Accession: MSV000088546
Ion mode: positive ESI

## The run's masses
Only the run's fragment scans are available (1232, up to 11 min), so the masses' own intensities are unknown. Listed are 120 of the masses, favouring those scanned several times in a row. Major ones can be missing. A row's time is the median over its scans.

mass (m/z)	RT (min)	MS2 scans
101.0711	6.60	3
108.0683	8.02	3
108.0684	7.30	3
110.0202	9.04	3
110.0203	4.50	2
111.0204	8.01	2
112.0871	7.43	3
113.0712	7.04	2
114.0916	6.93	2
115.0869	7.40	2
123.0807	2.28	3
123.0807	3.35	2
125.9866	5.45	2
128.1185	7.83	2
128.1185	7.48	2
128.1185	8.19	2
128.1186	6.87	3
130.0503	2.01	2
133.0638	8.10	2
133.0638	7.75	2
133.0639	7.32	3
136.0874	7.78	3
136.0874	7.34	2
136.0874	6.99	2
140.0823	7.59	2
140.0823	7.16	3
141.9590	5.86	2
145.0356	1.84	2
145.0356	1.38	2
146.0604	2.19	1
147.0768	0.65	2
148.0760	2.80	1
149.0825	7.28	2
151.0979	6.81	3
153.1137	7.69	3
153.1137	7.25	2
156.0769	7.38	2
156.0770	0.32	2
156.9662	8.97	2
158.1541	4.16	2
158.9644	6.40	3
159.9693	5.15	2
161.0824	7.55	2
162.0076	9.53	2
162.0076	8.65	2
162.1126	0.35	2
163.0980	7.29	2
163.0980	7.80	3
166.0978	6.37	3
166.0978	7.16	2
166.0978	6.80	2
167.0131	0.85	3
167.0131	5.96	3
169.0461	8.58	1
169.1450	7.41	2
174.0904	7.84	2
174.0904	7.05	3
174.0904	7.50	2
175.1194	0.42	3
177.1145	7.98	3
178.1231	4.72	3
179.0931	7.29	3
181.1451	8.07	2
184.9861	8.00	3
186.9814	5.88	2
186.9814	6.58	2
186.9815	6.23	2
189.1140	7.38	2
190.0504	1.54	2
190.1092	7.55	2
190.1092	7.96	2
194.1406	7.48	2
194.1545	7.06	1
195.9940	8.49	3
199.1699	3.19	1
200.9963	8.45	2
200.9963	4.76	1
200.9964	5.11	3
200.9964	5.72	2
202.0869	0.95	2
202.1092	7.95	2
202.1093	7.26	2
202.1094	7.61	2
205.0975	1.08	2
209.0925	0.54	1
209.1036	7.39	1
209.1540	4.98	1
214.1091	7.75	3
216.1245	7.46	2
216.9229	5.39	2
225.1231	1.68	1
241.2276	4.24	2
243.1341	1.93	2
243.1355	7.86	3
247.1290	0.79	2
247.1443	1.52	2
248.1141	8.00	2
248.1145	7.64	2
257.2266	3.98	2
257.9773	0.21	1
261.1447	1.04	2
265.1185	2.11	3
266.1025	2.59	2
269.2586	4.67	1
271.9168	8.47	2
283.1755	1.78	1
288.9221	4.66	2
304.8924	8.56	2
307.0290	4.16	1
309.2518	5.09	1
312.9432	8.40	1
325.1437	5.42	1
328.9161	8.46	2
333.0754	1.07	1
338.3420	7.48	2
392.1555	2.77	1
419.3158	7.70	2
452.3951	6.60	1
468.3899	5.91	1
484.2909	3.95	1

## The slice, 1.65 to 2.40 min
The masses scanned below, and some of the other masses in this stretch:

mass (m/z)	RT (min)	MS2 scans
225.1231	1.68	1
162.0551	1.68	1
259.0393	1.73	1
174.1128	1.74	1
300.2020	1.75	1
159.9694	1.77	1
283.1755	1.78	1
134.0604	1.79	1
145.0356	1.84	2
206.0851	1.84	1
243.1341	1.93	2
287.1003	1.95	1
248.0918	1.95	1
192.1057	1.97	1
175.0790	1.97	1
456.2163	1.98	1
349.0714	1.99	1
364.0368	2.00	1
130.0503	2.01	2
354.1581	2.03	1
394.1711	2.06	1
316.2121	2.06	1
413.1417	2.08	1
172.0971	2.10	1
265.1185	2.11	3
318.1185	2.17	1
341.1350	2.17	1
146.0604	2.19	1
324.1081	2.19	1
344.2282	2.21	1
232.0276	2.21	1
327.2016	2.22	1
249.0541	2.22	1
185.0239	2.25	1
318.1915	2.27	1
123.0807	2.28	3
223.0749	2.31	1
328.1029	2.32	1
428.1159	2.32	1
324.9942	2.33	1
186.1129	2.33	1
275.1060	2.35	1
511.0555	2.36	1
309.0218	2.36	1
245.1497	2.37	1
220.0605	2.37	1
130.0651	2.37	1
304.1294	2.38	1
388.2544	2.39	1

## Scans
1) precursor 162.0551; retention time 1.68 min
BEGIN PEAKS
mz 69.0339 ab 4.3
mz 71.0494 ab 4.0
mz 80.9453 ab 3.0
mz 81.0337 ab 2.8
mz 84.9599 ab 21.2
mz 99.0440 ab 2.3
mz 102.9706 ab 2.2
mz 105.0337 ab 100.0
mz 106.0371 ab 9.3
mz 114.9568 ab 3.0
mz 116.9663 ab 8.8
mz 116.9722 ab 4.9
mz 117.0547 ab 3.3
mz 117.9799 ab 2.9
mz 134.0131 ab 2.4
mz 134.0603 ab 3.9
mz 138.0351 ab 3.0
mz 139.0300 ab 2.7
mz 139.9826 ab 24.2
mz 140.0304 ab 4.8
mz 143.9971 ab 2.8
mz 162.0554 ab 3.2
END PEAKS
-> Fragment formulas: 105.0337 C7H5O+, 69.0339 C4H5O+. Ion formula C9H8NO2+; adduct and structure open. May be an in-source fragment.

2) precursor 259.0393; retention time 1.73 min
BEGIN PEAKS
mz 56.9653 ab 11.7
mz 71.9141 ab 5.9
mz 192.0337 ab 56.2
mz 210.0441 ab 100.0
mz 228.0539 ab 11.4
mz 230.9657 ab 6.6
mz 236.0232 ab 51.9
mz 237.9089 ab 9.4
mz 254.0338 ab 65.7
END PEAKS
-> Reads as metal adduct ion.

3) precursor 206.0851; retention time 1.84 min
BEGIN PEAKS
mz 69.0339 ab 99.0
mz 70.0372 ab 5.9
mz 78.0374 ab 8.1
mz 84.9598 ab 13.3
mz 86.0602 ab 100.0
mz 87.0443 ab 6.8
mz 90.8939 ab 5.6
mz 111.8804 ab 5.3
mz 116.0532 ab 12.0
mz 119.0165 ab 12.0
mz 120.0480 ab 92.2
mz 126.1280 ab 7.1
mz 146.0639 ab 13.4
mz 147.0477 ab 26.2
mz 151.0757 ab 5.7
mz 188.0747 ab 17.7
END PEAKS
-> Likely formula C8H15NO3S ([M+H]+, ion C8H16NO3S+).

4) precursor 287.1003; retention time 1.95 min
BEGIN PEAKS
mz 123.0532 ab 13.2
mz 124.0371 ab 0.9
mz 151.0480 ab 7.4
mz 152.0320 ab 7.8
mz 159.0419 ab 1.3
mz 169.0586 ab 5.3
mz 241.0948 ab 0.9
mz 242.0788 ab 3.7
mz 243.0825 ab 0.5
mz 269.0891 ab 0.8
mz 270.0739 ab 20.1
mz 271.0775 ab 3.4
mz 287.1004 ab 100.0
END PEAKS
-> Putatively Phenylacetylglutamine (C13H16N2O4, [M+Na]+): O=C(O)C(CCC(N)=O)NC(=O)Cc1ccccc1. Compound class: Carboxylic acids and derivatives.

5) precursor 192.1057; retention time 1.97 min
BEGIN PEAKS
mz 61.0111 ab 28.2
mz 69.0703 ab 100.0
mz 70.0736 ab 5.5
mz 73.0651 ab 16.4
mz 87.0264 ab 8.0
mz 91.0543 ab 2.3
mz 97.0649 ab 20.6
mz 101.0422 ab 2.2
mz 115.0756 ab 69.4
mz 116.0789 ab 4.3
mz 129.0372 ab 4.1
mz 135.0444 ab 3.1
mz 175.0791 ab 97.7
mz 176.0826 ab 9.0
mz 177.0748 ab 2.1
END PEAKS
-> Peaks explained: 175.0791 C8H15O2S+, 115.0756 C6H11O2+, 69.0703 C5H9+, 61.0111 C2H5S+. Ion formula C8H18NO2S+; adduct and structure open.

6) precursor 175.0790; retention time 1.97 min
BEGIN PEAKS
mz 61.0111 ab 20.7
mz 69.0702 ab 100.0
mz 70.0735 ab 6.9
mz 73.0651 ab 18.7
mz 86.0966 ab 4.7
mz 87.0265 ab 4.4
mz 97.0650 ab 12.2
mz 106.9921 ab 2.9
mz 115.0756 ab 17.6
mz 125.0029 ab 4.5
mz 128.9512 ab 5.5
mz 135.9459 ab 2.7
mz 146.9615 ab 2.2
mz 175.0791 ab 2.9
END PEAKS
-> Ion formula C8H15O2S+; adduct and structure open. Another ion of the same compound would help confirm this.

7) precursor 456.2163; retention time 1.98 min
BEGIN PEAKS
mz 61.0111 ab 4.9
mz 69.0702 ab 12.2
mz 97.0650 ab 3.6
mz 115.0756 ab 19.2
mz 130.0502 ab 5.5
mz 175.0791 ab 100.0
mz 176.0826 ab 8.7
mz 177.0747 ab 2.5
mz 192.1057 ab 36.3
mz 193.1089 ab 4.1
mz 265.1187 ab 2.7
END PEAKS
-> Candidate ion formulas, none certain: C21H34N3O6S+, score 0.37. Fragments with one fitting formula: 130.0502 C5H8NO3+, 115.0756 C6H11O2+, 69.0702 C5H9+.

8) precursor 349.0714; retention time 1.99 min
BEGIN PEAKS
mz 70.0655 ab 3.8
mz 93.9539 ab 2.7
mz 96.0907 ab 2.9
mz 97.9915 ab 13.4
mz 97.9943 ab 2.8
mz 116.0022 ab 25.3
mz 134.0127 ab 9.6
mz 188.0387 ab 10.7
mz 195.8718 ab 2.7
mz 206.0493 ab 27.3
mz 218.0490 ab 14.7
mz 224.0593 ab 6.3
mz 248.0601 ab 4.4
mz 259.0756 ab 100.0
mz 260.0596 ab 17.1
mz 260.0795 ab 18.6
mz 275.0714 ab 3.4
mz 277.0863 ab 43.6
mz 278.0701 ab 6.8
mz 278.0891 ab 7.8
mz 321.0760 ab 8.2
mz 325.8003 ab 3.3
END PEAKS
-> Likely calcium adduct ion: CaC14H17N2O6+.

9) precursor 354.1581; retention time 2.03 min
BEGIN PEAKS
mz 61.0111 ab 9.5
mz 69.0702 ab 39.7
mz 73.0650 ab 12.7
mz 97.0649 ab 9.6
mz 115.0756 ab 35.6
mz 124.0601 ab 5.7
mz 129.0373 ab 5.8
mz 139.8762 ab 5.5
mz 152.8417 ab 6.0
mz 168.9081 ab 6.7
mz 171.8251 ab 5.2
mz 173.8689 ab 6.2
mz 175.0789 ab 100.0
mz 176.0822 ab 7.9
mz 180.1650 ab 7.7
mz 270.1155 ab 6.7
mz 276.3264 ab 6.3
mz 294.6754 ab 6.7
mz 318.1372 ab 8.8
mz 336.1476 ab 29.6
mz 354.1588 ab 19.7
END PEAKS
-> Likely formula C14H27NO7S ([M+H]+, ion C14H28NO7S+).

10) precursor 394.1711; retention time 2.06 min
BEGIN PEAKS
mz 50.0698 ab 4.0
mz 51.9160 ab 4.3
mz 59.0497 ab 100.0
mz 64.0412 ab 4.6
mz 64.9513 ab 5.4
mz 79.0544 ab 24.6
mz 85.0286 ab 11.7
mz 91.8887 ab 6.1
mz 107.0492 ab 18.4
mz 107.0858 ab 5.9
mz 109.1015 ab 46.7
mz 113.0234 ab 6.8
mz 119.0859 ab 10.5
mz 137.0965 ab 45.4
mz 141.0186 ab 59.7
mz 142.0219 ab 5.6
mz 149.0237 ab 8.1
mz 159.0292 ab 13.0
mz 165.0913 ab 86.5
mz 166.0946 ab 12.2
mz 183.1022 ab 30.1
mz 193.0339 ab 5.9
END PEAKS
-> Likely formula C16H24O10 ([M+NH4]+, ion C16H28NO10+).

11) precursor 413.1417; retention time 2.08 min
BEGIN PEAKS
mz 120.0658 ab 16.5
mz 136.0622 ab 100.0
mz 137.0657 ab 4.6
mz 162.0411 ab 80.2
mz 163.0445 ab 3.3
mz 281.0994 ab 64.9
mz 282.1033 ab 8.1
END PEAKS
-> Neutral formula C15H20N6O8 ([M+H]+); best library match N6-Threonylcarbamoyladenosine, SMILES CC(O)C(NC(=O)Nc1ncnc2c1ncn2C1OC(CO)C(O)C1O)C(=O)O. Class: Nucleosides, nucleotides, and analogues / Purine nucleosides.

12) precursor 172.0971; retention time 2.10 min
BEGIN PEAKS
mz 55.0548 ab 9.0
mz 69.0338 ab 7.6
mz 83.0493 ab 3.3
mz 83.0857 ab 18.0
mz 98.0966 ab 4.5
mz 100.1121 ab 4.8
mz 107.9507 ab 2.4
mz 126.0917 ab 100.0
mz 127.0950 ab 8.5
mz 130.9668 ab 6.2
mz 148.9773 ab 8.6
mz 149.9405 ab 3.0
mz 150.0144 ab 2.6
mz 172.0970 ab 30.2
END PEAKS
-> Likely formula C8H13NO3 ([M+H]+, ion C8H14NO3+).

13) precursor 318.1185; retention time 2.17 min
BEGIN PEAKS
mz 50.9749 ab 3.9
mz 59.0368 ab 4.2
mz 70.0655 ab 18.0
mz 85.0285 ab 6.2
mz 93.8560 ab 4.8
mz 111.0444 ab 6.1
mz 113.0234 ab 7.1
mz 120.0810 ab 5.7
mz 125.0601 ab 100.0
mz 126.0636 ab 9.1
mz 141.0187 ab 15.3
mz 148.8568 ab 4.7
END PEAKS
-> Peaks explained: 141.0187 C6H5O4+, 125.0601 C7H9O2+. Ion formula probably C13H20NO8+.

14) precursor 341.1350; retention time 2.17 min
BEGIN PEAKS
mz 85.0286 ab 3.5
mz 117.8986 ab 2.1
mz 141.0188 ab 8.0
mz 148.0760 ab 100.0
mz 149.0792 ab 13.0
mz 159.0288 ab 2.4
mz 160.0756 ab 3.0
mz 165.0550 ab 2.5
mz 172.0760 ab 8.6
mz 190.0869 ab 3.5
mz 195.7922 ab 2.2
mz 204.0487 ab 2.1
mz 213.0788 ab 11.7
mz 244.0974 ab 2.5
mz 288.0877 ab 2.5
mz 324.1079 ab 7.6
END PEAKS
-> Peaks explained: 172.0760 C11H10NO+, 148.0760 C9H10NO+, 141.0188 C6H5O4+. Likely formula C15H17NO7 ([M+NH4]+, ion C15H21N2O7+).

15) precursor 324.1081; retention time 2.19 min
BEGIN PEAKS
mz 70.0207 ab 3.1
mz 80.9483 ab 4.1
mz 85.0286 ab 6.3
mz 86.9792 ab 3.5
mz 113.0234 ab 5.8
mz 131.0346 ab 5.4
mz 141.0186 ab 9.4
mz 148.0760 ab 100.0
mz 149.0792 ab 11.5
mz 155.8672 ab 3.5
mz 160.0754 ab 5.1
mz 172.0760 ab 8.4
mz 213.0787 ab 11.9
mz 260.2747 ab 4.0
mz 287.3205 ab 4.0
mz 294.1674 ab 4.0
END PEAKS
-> Appears at about the same time as scan 14, and together they fit one molecule, C15H17NO7, as [M+NH4]+ there and [M+H]+ here. So this ion is probably C15H18NO7+.

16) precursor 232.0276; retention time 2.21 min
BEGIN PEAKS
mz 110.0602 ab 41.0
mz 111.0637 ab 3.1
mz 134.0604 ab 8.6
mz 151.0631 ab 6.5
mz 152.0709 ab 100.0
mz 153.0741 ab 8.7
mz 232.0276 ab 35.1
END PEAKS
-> Peaks explained: 152.0709 C8H10NO2+, 110.0602 C6H8NO+. Ion formula C8H10NO5S+; adduct and structure open. Likely class: Organic sulfuric acids and derivatives.

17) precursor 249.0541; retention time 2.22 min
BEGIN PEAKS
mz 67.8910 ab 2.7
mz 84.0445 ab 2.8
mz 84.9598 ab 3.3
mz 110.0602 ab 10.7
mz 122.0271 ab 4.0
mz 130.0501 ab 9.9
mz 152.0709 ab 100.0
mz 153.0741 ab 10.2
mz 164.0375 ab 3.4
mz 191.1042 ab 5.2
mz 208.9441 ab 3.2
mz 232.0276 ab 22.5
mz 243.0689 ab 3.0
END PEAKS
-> Paracetamol sulfate, CC(=O)Nc1ccc(OS(=O)(=O)O)cc1 or a close isomer (C8H9NO5S, [M+NH4]+). Likely class: Organic sulfuric acids and derivatives.
Chance of each structure for C8H9NO5S [M+NH4]+:
  Paracetamol sulfate, CC(=O)Nc1ccc(OS(=O)(=O)O)cc1 46%
  something else 54%

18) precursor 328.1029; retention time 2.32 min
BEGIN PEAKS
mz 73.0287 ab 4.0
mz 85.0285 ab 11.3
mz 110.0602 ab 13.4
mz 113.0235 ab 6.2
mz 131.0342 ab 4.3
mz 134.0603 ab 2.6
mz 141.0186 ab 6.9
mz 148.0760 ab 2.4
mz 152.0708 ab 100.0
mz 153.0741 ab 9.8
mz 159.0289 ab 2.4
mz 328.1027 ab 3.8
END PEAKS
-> Assigned ions: 152.0708 C8H10NO2+, 141.0186 C6H5O4+, 131.0342 C5H7O4+, 113.0235 C5H5O3+, 110.0602 C6H8NO+, 85.0285 C4H5O2+. Neutral formula C14H17NO8 ([M+H]+); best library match Acetaminophen glucuronide, SMILES O=C(C)Nc1ccc(OC2OC(C(=O)O)C(O)C(O)C2O)cc1. A positional isomer or stereoisomer could give the same spectrum.

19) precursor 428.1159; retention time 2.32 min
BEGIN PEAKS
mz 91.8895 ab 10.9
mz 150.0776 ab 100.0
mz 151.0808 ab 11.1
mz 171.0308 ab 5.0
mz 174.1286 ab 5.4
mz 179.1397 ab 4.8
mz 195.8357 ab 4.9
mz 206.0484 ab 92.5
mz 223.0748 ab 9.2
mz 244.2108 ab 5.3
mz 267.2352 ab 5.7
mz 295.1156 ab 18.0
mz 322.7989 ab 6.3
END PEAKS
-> Fragments with one fitting formula: 174.1286 C12H16N+, 150.0776 C6H8N5+.

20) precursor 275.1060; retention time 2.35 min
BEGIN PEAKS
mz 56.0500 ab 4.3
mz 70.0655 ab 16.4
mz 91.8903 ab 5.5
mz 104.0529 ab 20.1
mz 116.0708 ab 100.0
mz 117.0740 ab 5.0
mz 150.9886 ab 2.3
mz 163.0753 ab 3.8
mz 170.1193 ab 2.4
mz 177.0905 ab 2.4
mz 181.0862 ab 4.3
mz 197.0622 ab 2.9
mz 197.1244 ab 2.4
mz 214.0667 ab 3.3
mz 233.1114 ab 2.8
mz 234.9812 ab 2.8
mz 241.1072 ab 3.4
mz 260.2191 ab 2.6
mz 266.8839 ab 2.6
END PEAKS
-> Assigned ions: 116.0708 C5H10NO2+, 104.0529 C4H10NS+, 70.0655 C4H8N+. Likely formula C11H18N2O4S ([M+H]+, ion C11H19N2O4S+). Likely class: Carboxylic acids and derivatives.
Chance of each structure for C11H18N2O4S [M+H]+:
  CSCCC(NC=O)C(=O)N1CCCC1C(=O)O (in silico) 23%
  something else 77%

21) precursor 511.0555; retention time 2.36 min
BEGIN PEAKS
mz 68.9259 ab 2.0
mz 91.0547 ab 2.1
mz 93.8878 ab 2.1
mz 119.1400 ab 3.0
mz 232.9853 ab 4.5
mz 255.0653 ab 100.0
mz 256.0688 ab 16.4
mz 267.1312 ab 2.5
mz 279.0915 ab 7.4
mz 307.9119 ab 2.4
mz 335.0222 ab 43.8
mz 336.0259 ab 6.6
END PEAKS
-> Peaks explained: 335.0222 C15H11O7S+, 255.0653 C15H11O4+. Likely formula C21H18O13S ([M+H]+, ion C21H19O13S+).
Chance of each structure for C21H18O13S [M+H]+:
  Daidzein 7-glucuronide-4'-sulfate, O=C(O)C1OC(Oc2ccc3c(=O)c(-c4ccc(OS(=O)(=O)O)cc4)coc3c2)C(O)C(O)C1O 23%
  Daidzein 4'-glucuronide-7-sulfate, O=C(O)C1OC(Oc2ccc(-c3coc4cc(OS(=O)(=O)O)ccc4c3=O)cc2)C(O)C(O)C1O 6%
  something else 71%

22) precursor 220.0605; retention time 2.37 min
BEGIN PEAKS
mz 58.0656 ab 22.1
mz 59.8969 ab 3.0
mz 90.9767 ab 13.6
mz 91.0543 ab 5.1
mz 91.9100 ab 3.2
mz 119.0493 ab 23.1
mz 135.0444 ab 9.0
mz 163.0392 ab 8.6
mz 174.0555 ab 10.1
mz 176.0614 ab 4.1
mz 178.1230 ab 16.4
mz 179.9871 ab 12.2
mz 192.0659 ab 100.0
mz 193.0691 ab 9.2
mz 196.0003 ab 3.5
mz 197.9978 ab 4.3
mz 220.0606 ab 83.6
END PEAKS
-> Likely formula C11H9NO4 ([M+H]+, ion C11H10NO4+).
Chance of each structure for C11H9NO4 [M+H]+:
  4-hydroxy-8-methoxyquinoline-2-carboxylic acid, COc1cccc2c(O)cc(C(=O)O)nc12 43%
  COc1cc(C(=O)O)nc2c(O)cccc12 6%
  6-Methoxykynurenic acid, COc1ccc2[nH]c(C(=O)O)cc(=O)c2c1 4%
  7-Methoxy-4-oxo-1,4-dihydroquinoline-2-carboxylic acid, COc1ccc2c(=O)cc(C(=O)O)[nH]c2c1 4%
  something else 43%

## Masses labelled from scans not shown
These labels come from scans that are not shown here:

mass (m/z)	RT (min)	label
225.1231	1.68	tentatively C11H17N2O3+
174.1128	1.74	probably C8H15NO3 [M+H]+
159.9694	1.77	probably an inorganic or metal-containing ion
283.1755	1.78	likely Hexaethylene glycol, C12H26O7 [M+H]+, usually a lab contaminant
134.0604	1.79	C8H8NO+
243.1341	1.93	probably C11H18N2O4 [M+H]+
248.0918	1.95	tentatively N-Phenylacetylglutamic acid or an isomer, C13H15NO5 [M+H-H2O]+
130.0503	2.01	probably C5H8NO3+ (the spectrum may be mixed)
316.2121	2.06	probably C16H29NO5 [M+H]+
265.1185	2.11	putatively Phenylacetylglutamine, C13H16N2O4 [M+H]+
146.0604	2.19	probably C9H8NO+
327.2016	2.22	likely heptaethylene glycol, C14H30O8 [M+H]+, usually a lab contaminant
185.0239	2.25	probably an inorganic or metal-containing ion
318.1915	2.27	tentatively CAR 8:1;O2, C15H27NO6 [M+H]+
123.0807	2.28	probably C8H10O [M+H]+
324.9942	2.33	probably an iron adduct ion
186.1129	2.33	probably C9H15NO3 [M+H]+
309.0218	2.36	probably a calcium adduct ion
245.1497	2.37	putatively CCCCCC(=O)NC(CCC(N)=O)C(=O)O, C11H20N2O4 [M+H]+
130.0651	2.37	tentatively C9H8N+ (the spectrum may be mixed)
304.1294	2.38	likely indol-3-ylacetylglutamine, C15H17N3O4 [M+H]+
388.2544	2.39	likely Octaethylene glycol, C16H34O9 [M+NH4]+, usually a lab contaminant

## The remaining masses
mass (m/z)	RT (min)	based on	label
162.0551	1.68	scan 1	C9H8NO2+
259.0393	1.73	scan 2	probably a metal adduct ion
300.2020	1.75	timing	probably [M+NH4]+ of the molecule that gives 283.1755 (likely Hexaethylene glycol), usually a lab contaminant
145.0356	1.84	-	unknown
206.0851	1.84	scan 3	probably C8H15NO3S [M+H]+
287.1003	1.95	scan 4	putatively Phenylacetylglutamine, C13H16N2O4 [M+Na]+
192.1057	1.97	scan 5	C8H18NO2S+
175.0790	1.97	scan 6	probably C8H15O2S+
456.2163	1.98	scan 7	unknown
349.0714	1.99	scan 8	probably a calcium adduct ion
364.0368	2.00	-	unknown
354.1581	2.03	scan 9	probably C14H27NO7S [M+H]+
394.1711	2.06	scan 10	probably C16H24O10 [M+NH4]+
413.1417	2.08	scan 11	putatively N6-Threonylcarbamoyladenosine, C15H20N6O8 [M+H]+
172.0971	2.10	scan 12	probably C8H13NO3 [M+H]+
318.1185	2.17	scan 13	tentatively C13H20NO8+
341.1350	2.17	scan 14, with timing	probably [M+NH4]+ of the molecule that gives 324.1081 (C15H17NO7)
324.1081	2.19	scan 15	probably C15H17NO7 [M+H]+
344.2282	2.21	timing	probably [M+NH4]+ of the molecule that gives 327.2016 (likely heptaethylene glycol), usually a lab contaminant
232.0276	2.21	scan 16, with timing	probably [M+H]+ of the molecule that gives 249.0541 (Paracetamol sulfate or an isomer)
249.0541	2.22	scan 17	Paracetamol sulfate or an isomer, C8H9NO5S [M+NH4]+
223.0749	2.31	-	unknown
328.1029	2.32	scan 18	putatively Acetaminophen glucuronide or an isomer, C14H17NO8 [M+H]+
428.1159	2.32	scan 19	unknown
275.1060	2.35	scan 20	probably C11H18N2O4S [M+H]+
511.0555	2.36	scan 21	probably C21H18O13S [M+H]+
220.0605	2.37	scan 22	probably C11H9NO4 [M+H]+

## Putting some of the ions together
- At 1.78 min, 2 masses probably come from one molecule, likely Hexaethylene glycol (C12H26O7), usually a lab contaminant: 283.1755 [M+H]+ and 300.2020 [M+NH4]+.
- At 2.19 min, 2 masses probably come from one molecule, C15H17NO7: 324.1081 [M+H]+ and 341.1350 [M+NH4]+.
- At 2.22 min, 2 masses probably come from one molecule, likely heptaethylene glycol (C14H30O8), usually a lab contaminant: 327.2016 [M+H]+ and 344.2282 [M+NH4]+.
- At 2.22 min, 2 masses probably come from one molecule, Paracetamol sulfate or an isomer (C8H9NO5S): 249.0541 [M+NH4]+ and 232.0276 [M+H]+.